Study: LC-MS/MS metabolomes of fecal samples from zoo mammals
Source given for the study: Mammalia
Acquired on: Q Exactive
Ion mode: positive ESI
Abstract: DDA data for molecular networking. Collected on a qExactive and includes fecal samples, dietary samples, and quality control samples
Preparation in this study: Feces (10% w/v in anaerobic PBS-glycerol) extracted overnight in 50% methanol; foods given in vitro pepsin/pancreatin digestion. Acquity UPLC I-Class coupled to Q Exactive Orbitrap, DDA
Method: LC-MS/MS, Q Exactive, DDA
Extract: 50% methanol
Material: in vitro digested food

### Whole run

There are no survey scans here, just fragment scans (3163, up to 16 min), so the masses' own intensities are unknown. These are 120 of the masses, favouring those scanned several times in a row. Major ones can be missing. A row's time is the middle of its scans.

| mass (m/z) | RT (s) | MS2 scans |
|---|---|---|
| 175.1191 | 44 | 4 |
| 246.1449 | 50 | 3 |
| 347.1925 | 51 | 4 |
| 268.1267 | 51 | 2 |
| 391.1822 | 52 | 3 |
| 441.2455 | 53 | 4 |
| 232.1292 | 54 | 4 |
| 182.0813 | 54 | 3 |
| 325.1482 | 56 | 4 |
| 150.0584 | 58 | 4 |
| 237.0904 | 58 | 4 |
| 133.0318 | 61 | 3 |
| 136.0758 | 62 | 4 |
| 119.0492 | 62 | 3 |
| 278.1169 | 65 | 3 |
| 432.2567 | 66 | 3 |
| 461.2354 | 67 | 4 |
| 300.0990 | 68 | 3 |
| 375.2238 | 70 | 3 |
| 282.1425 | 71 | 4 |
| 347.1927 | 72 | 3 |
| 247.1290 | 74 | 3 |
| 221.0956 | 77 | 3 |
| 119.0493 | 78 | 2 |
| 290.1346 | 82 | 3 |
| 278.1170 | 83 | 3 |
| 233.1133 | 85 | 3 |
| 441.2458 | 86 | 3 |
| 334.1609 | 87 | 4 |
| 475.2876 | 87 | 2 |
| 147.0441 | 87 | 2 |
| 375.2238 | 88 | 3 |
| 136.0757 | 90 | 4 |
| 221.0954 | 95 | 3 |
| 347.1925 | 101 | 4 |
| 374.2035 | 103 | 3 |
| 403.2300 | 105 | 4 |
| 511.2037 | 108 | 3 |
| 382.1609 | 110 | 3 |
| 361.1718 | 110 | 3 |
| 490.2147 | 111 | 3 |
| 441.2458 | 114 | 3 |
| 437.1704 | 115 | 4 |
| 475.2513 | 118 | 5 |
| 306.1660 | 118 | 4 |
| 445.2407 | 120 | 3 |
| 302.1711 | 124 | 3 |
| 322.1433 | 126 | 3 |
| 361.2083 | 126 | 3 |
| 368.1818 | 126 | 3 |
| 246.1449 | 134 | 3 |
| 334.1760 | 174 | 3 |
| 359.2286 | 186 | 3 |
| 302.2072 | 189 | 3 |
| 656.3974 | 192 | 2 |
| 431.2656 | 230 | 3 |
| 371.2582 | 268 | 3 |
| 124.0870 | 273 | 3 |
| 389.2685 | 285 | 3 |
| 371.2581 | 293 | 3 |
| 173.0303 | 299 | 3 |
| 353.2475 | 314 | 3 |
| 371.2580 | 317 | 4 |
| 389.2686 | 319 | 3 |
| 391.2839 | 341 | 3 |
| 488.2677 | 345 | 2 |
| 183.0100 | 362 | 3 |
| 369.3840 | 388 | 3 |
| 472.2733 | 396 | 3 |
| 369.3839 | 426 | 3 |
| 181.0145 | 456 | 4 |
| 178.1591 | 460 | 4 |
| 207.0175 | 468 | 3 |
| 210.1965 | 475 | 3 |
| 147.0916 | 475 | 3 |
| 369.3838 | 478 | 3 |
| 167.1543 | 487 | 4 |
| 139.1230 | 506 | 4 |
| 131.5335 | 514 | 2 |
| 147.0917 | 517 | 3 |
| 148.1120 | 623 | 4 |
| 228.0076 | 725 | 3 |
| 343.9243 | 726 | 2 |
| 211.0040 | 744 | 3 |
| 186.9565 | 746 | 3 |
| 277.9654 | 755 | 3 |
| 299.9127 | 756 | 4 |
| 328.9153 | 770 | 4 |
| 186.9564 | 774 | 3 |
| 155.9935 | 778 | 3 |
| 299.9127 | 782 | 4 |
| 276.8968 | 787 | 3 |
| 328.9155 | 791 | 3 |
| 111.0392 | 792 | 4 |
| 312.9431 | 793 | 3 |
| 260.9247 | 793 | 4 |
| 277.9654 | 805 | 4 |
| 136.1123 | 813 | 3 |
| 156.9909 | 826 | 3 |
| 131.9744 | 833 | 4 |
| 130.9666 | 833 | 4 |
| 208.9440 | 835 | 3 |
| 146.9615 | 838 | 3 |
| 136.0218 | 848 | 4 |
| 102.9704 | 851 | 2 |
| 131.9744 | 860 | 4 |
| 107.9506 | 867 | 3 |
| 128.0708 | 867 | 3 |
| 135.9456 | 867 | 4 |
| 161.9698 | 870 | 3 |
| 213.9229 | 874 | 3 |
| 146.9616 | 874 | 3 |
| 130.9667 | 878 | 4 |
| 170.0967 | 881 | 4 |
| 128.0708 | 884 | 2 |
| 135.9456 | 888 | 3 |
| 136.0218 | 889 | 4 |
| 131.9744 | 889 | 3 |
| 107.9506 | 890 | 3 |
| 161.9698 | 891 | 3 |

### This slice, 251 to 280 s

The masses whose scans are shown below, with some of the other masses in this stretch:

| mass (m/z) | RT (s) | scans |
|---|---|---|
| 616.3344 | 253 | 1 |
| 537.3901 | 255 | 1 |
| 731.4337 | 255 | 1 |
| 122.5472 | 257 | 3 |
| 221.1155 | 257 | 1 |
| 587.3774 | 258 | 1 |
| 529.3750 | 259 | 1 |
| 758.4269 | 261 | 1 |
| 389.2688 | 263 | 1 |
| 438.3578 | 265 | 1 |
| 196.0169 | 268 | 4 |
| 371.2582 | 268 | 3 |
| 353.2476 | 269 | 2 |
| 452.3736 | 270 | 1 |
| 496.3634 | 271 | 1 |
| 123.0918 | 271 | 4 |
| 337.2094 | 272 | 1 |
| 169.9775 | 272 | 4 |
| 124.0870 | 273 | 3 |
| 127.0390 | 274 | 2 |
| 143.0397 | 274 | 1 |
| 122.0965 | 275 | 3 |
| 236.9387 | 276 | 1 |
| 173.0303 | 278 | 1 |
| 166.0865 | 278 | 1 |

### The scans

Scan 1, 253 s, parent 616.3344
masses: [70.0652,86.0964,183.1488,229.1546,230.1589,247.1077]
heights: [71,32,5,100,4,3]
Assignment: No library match. No formula scored well. Fragments with one fitting formula: 86.0964 C5H12N+, 70.0652 C4H8N+.

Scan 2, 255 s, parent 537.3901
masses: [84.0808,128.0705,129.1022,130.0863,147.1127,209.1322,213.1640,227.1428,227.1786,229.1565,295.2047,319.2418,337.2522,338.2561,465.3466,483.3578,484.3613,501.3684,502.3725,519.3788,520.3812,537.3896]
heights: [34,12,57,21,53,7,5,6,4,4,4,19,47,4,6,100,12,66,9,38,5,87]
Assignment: Level 2: Lys-CA | C30H52N2O6 | [M+H]+ | C1CC2(C)C(CC1O)CC(O)C1C2CC(O)C2(C)C(C(C)CCC(=O)NC(CCCCN)C(=O)O)CCC12.
Annotated peaks:
  84.0808 = C5H10N+
  128.0705 = C6H10NO2+
  129.1022 = C6H13N2O+
  130.0863 = C6H12NO2+ (*C(CCCCN)C(=O)O)
  147.1127 = C6H15N2O2+ (*NC(CCCCN)C(=O)O)
  209.1322 = C16H17+
  213.1640 = C16H21+
  227.1428 = C16H19O+
  227.1786 = C17H23+
  295.2047 = C21H27O+
  465.3466 = C30H45N2O2+
  483.3578 = C30H47N2O3+ (3 H2O lost)
  501.3684 = C30H49N2O4+ (2 H2O lost)
  519.3788 = C30H51N2O5+ (H2O lost)
  537.3896 = C30H53N2O6+ precursor

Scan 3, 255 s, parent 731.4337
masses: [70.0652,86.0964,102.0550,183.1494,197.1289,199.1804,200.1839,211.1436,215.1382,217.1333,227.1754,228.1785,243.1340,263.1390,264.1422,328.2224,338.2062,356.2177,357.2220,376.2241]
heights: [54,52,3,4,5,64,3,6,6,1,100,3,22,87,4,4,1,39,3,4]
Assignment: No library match. No formula scored well. Fragments with one fitting formula: 86.0964 C5H12N+, 70.0652 C4H8N+.

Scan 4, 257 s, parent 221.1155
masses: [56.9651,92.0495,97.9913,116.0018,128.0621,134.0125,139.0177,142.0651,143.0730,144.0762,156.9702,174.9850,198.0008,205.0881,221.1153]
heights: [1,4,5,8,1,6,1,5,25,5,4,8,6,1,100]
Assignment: Ion formula probably C16H14N+. The selected precursor is its M+1 isotope peak.

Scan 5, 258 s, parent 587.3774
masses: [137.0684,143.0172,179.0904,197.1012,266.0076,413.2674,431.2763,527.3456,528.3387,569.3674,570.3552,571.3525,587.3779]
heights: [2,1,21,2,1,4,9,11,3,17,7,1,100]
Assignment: Ion C30H52N4NaO6+, likely [M+Na]+ of C30H52N4O6; structure open. Class: Steroids and steroid derivatives.
Annotated peaks:
  137.0684 = C5H10N2NaO+
  179.0904 = C6H12N4NaO+
  431.2763 = C24H40NaO5+
  527.3456 = C29H48N2NaO5+ (CH4N2O lost)
  569.3674 = C30H50N4NaO5+ (H2O lost)
  587.3779 = C30H52N4NaO6+ precursor

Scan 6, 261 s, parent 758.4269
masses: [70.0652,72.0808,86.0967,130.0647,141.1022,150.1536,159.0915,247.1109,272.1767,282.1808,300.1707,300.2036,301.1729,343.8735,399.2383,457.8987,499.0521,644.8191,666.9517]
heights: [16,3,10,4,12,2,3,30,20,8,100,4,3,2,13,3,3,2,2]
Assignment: Ion formula probably C38H60N7O7S+.
Annotated peaks:
  70.0652 = C4H8N+
  86.0967 = C5H12N+
  141.1022 = C7H13N2O+
  272.1767 = C18H24O2+•
  282.1808 = C14H24N3O3+
Possible structures for C38H59N7O7S [M+H]+ (probability):
  CSCCC(NC(=O)C1CCCN1C(=O)C(NC(=O)C(CC(C)C)NC(=O)C(Cc1c[nH]c2ccccc12)NC(=O)C(N)CC(C)C)C(C)C)C(=O)O (in silico) 11%
  not listed 89%

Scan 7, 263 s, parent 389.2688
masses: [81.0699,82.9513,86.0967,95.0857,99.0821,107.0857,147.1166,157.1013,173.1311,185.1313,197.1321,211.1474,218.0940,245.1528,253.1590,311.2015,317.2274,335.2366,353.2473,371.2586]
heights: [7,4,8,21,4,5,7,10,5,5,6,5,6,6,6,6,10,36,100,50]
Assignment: Composition C24H37O4+; not identified further. Class: Steroids and steroid derivatives.
Annotated peaks:
  81.0699 = C6H9+
  95.0857 = C7H11+
  107.0857 = C8H11+
  147.1166 = C11H15+
  157.1013 = C12H13+
  197.1321 = C15H17+
  211.1474 = C16H19+
  245.1528 = C16H21O2+
  335.2366 = C24H31O+ (3 H2O lost)
  353.2473 = C24H33O2+ (2 H2O lost)
  371.2586 = C24H35O3+ (H2O lost)
Possible structures (probability):
  9(11),(5beta)-Cholenic acid-3alpha-ol-12-one, CC(CCC(=O)O)C1CCC2C3CCC4CC(O)CCC4(C)C3=CC(=O)C12C as [M+H]+ 6%
  3beta,7alpha,12alpha-Trihydroxychol-5-en-24-oic Acid, CC(CCC(=O)O)C1CCC2C3C(O)C=C4CC(O)CCC4(C)C3CC(O)C12C as [M+H-H2O]+ 5%
  not listed 89%

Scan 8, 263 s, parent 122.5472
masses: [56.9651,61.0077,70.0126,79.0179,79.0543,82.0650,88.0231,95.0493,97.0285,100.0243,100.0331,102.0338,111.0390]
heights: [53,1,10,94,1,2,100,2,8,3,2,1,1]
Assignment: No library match. No formula scored well.

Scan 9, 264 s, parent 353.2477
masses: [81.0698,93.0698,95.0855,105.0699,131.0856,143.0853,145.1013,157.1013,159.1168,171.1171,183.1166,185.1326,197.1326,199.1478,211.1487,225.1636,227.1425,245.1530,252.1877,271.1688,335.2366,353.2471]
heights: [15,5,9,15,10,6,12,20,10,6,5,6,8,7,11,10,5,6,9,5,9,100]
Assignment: Composition C24H33O2+; not identified further.
Annotated peaks:
  81.0698 = C6H9+
  93.0698 = C7H9+
  95.0855 = C7H11+
  105.0699 = C8H9+
  131.0856 = C10H11+
  143.0853 = C11H11+
  145.1013 = C11H13+
  157.1013 = C12H13+
  159.1168 = C12H15+
  171.1171 = C13H15+
  183.1166 = C14H15+
  185.1326 = C14H17+
  197.1326 = C15H17+
  199.1478 = C15H19+
  211.1487 = C16H19+
  225.1636 = C17H21+
  227.1425 = C16H19O+
  245.1530 = C16H21O2+
  252.1877 = C19H24+•
  271.1688 = C18H23O2+ (C6H10 lost)
  335.2366 = C24H31O+ (H2O lost)
  353.2471 = C24H33O2+ precursor

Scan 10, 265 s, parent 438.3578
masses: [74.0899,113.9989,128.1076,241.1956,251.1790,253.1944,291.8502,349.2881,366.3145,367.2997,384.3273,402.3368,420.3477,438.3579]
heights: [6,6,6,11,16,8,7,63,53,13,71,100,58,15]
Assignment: Ion C26H48NO4+, likely [M+H]+ of C26H47NO4; structure open. Class: Steroids and steroid derivatives.
Annotated peaks:
  128.1076 = C7H14NO+
  349.2881 = C26H37+
  366.3145 = C26H40N+
  367.2997 = C26H39O+
  402.3368 = C26H44NO2+ (2 H2O lost)
  420.3477 = C26H46NO3+ (H2O lost)
  438.3579 = C26H48NO4+ precursor
Possible structures for C26H47NO4 [M+H]+ (probability):
  CC(CCC(O)CCN)C1CCC2C3C(O)CC4CC(O)CCC4(C)C3CC(O)C12C (in silico) 7%
  CC(N)C(O)CCC(C)C1CCC2C3C(O)CC4CC(O)CCC4(C)C3CC(O)C12C (in silico) 5%
  not listed 88%

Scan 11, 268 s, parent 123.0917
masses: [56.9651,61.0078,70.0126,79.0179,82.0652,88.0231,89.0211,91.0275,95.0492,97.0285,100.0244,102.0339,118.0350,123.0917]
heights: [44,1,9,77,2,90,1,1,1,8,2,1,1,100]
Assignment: Ion formula probably C7H11N2+. This spectrum alone may not be enough to confirm it. Some main peaks are unassigned, so the spectrum may be mixed.

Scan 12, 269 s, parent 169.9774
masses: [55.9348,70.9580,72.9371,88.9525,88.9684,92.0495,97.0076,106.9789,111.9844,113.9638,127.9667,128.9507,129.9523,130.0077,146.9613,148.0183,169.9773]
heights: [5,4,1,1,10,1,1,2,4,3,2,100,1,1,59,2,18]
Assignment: Reads as inorganic or metal-containing ion.

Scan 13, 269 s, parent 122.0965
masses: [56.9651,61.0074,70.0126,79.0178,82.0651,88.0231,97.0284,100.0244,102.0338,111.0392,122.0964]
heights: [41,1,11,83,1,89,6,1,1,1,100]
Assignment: Ion formula probably C8H12N+. May be an in-source fragment. Some main peaks are unassigned, so the spectrum may be mixed.

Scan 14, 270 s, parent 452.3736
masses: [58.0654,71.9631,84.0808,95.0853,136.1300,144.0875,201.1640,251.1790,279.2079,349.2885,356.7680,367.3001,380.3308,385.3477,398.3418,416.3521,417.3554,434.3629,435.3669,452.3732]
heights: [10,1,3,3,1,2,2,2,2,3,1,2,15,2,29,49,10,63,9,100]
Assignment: Composition C27H50NO4+; not identified further. Class: Steroids and steroid derivatives.
Annotated peaks:
  58.0654 = C3H8N+
  84.0808 = C5H10N+
  95.0853 = C7H11+
  349.2885 = C26H37+
  380.3308 = C27H42N+
  398.3418 = C27H44NO+ (3 H2O lost)
  416.3521 = C27H46NO2+ (2 H2O lost)
  434.3629 = C27H48NO3+ (H2O lost)
  452.3732 = C27H50NO4+ precursor

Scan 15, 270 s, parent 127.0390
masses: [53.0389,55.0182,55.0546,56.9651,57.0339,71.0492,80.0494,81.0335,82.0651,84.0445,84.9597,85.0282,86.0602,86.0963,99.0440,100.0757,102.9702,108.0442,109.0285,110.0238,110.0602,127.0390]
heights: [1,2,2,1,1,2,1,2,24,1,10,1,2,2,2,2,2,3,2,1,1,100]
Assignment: Composition C6H7O3+; not identified further.

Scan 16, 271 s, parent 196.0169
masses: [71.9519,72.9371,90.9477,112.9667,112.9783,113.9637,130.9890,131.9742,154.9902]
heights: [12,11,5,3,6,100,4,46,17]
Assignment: Reads as inorganic or metal-containing ion.

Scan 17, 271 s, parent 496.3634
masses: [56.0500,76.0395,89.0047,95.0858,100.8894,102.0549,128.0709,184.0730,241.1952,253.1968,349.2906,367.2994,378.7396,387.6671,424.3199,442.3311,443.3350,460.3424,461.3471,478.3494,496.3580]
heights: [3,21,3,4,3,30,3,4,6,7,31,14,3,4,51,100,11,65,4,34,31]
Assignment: Ion C28H50NO6+, likely [M+H]+ of C28H49NO6; structure open. Class: Steroids and steroid derivatives.
Annotated peaks:
  76.0395 = C2H6NO2+
  102.0549 = C4H8NO2+
  241.1952 = C18H25+
  367.2994 = C26H39O+
  424.3199 = C28H42NO2+
  442.3311 = C28H44NO3+ (3 H2O lost)
  460.3424 = C28H46NO4+ (2 H2O lost)
  496.3580 = C28H50NO6+ precursor

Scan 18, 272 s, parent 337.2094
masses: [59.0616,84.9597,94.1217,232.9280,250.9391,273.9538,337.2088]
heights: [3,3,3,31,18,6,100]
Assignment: Composition C16H30N2NaO4+; not identified further. Another ion of the same compound would help confirm this.

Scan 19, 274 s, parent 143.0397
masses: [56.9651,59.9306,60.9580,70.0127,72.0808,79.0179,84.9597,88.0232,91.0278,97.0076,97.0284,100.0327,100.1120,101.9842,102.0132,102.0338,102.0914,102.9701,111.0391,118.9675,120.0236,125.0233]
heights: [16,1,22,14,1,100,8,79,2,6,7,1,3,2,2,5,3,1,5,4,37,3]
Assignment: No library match. No formula scored well.

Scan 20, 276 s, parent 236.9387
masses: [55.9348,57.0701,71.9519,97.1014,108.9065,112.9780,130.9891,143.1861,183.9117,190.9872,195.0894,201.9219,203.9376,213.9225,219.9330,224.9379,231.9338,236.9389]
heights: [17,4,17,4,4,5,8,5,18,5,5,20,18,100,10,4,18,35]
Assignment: Reads as inorganic or metal-containing ion.

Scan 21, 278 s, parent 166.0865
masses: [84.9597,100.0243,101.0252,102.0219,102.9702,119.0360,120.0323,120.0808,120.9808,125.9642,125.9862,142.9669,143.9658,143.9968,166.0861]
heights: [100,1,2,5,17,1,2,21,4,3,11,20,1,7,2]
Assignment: Composition C9H12NO2+; not identified further. Some main peaks are unassigned, so the spectrum may be mixed.

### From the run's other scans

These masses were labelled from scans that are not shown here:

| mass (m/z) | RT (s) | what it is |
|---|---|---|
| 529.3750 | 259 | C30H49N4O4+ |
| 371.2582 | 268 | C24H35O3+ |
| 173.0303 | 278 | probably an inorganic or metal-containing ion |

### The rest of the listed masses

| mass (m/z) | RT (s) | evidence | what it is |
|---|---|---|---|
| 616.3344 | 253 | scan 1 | not assigned |
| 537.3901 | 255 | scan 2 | putatively Lys-CA, C30H52N2O6 [M+H]+ |
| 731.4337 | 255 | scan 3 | not assigned |
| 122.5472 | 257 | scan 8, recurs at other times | not assigned (perhaps background, or a peak's tail) |
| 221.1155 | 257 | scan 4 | perhaps an isotope peak of C16H14N+ |
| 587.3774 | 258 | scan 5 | probably C30H52N4O6 [M+Na]+ |
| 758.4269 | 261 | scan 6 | tentatively C38H60N7O7S+ |
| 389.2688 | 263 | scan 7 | C24H37O4+ |
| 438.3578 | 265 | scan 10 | probably C26H47NO4 [M+H]+ |
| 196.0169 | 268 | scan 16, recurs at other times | probably an inorganic or metal-containing ion (perhaps background, or a peak's tail) |
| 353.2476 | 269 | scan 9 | C24H33O2+ |
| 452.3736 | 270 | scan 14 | C27H50NO4+ |
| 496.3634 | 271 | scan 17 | probably C28H49NO6 [M+H]+ |
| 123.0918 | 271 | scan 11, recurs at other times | tentatively C7H11N2+ (the spectrum may be mixed) (perhaps background, or a peak's tail) |
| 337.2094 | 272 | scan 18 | probably C16H30N2NaO4+ |
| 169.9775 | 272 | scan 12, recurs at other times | probably an inorganic or metal-containing ion (perhaps background, or a peak's tail) |
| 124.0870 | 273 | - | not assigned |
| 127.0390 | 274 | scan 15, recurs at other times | probably C6H7O3+ (perhaps background, or a peak's tail) |
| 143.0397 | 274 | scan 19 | not assigned |
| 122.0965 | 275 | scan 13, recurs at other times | tentatively C8H12N+ (the spectrum may be mixed) (perhaps background, or a peak's tail) |
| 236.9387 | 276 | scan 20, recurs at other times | probably an inorganic or metal-containing ion (perhaps background, or a peak's tail) |
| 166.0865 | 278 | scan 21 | probably C9H12NO2+ (the spectrum may be mixed) |